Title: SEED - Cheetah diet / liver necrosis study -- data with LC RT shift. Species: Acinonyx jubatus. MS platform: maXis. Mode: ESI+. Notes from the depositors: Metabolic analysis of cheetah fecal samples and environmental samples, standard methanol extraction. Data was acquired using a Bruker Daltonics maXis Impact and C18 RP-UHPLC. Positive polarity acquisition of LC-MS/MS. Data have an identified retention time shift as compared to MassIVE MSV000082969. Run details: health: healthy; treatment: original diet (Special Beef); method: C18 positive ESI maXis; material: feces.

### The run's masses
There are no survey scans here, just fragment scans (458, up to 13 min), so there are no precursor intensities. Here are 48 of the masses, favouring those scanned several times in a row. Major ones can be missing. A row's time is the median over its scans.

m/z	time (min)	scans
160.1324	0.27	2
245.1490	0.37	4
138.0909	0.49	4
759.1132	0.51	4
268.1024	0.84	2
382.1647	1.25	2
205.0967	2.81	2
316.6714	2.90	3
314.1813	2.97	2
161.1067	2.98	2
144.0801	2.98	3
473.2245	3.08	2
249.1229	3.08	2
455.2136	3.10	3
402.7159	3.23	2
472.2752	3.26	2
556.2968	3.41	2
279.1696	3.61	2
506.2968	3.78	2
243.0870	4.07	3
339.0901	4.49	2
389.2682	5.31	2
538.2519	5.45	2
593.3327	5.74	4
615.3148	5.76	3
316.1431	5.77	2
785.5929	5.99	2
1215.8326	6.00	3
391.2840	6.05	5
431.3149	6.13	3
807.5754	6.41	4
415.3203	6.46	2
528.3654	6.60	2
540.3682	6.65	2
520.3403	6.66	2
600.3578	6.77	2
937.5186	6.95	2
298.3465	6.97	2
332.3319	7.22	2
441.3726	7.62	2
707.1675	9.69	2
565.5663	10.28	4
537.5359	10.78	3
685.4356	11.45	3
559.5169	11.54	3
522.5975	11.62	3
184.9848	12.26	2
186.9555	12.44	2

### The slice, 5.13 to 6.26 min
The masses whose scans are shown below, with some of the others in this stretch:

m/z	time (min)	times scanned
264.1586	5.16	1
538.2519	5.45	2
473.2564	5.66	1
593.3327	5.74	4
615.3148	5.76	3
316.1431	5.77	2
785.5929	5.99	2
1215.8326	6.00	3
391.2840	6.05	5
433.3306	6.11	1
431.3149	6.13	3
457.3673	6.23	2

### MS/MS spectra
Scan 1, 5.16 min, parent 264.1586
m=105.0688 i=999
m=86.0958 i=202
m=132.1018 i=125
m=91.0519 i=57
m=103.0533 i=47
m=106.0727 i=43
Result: C15H22NO3+; most likely C15H21NO3 as [M+H]+. No structure assigned. (p = 1.00). Likely class: Carboxylic acids and derivatives.
Possible structures for C15H21NO3 [M+H]+ (probability): 4-methyl-2-(3-phenylpropanoylamino)pentanoic acid, CC(C)CC(NC(=O)CCc1ccccc1)C(=O)O (in silico) (20%); something else (80%)
Annotated peaks: m/z 86.0958 C5H12N+; m/z 103.0533 C8H7+; m/z 105.0688 C8H9+; m/z 132.1018 C6H14NO2+

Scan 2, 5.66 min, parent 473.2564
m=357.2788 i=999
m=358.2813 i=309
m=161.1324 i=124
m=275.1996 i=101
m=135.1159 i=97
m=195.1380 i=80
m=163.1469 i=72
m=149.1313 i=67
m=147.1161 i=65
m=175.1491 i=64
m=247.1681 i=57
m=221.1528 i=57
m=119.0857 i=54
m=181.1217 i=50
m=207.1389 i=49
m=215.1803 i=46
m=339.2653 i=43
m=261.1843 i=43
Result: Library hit: Ursodeoxycholic acid 3-sulfate; C24H40O7S; [M+H]+; CC(CCC(=O)O)C1CCC2C3C(O)CC4CC(OS(=O)(=O)O)CCC4(C)C3CCC12C. (Steroids and steroid derivatives).
Annotated peaks: m/z 135.1159 C10H15+; m/z 147.1161 C11H15+; m/z 149.1313 C11H17+; m/z 161.1324 C12H17+; m/z 163.1469 C12H19+; m/z 181.1217 C11H17O2+; m/z 195.1380 C12H19O2+; m/z 221.1528 C14H21O2+; m/z 247.1681 C16H23O2+; m/z 261.1843 C17H25O2+; m/z 275.1996 C18H27O2+; m/z 357.2788 C21H41O2S+

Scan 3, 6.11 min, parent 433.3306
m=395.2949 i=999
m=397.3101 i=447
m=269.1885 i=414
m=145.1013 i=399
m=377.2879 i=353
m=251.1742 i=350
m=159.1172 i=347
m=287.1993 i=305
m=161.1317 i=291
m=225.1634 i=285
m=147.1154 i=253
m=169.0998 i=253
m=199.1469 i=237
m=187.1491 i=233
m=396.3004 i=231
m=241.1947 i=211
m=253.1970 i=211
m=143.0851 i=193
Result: Level 3: related to the [M+H-H2O]+ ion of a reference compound, CC(CCCC(C)C1CCC2C3C(O)CC4CC(O)C(O)CC4(C)C3CC(O)C12C)C(=O)O, with -O (-15.9949 Da). That gives C27H45O4+. The formula is firmer than the structure.
Annotated peaks: m/z 143.0851 C11H11+; m/z 145.1013 C11H13+; m/z 147.1154 C11H15+; m/z 159.1172 C12H15+; m/z 161.1317 C12H17+; m/z 169.0998 C13H13+; m/z 199.1469 C15H19+; m/z 225.1634 C17H21+; m/z 287.1993 C19H27O2+; m/z 397.3101 C27H41O2+

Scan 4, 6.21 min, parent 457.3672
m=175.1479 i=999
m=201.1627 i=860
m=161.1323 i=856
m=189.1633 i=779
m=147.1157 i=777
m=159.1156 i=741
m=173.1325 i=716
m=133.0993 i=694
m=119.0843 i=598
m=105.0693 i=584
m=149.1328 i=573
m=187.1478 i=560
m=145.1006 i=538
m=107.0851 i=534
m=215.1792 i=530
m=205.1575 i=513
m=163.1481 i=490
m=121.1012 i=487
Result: C30H49O3+; most likely C30H48O3 as [M+H]+. No structure assigned. (p = 0.74).
Annotated peaks: m/z 105.0693 C8H9+; m/z 107.0851 C8H11+; m/z 119.0843 C9H11+; m/z 121.1012 C9H13+; m/z 145.1006 C11H13+; m/z 147.1157 C11H15+; m/z 149.1328 C11H17+; m/z 159.1156 C12H15+; m/z 161.1323 C12H17+; m/z 163.1481 C12H19+; m/z 173.1325 C13H17+; m/z 175.1479 C13H19+; m/z 187.1478 C14H19+; m/z 189.1633 C14H21+; m/z 201.1627 C15H21+; m/z 205.1575 C14H21O+; m/z 215.1792 C16H23+

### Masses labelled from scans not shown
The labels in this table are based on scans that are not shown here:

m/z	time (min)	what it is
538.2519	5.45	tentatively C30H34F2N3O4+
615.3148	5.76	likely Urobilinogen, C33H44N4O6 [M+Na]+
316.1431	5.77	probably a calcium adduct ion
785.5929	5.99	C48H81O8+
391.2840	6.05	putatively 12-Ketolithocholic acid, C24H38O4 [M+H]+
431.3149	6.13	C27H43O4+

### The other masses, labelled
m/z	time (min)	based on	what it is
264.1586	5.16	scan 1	probably C15H21NO3 [M+H]+
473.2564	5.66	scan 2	putatively Ursodeoxycholic acid 3-sulfate, C24H40O7S [M+H]+
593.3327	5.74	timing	probably [M+H]+ of the molecule that gives 615.3148 (likely Urobilinogen)
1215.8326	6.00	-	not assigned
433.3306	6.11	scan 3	C27H45O4+
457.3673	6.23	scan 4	probably C30H48O3 [M+H]+

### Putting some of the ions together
- At 5.76 min, 2 masses probably come from one molecule, likely Urobilinogen (C33H44N4O6): 615.3148 [M+Na]+ and 593.3327 [M+H]+.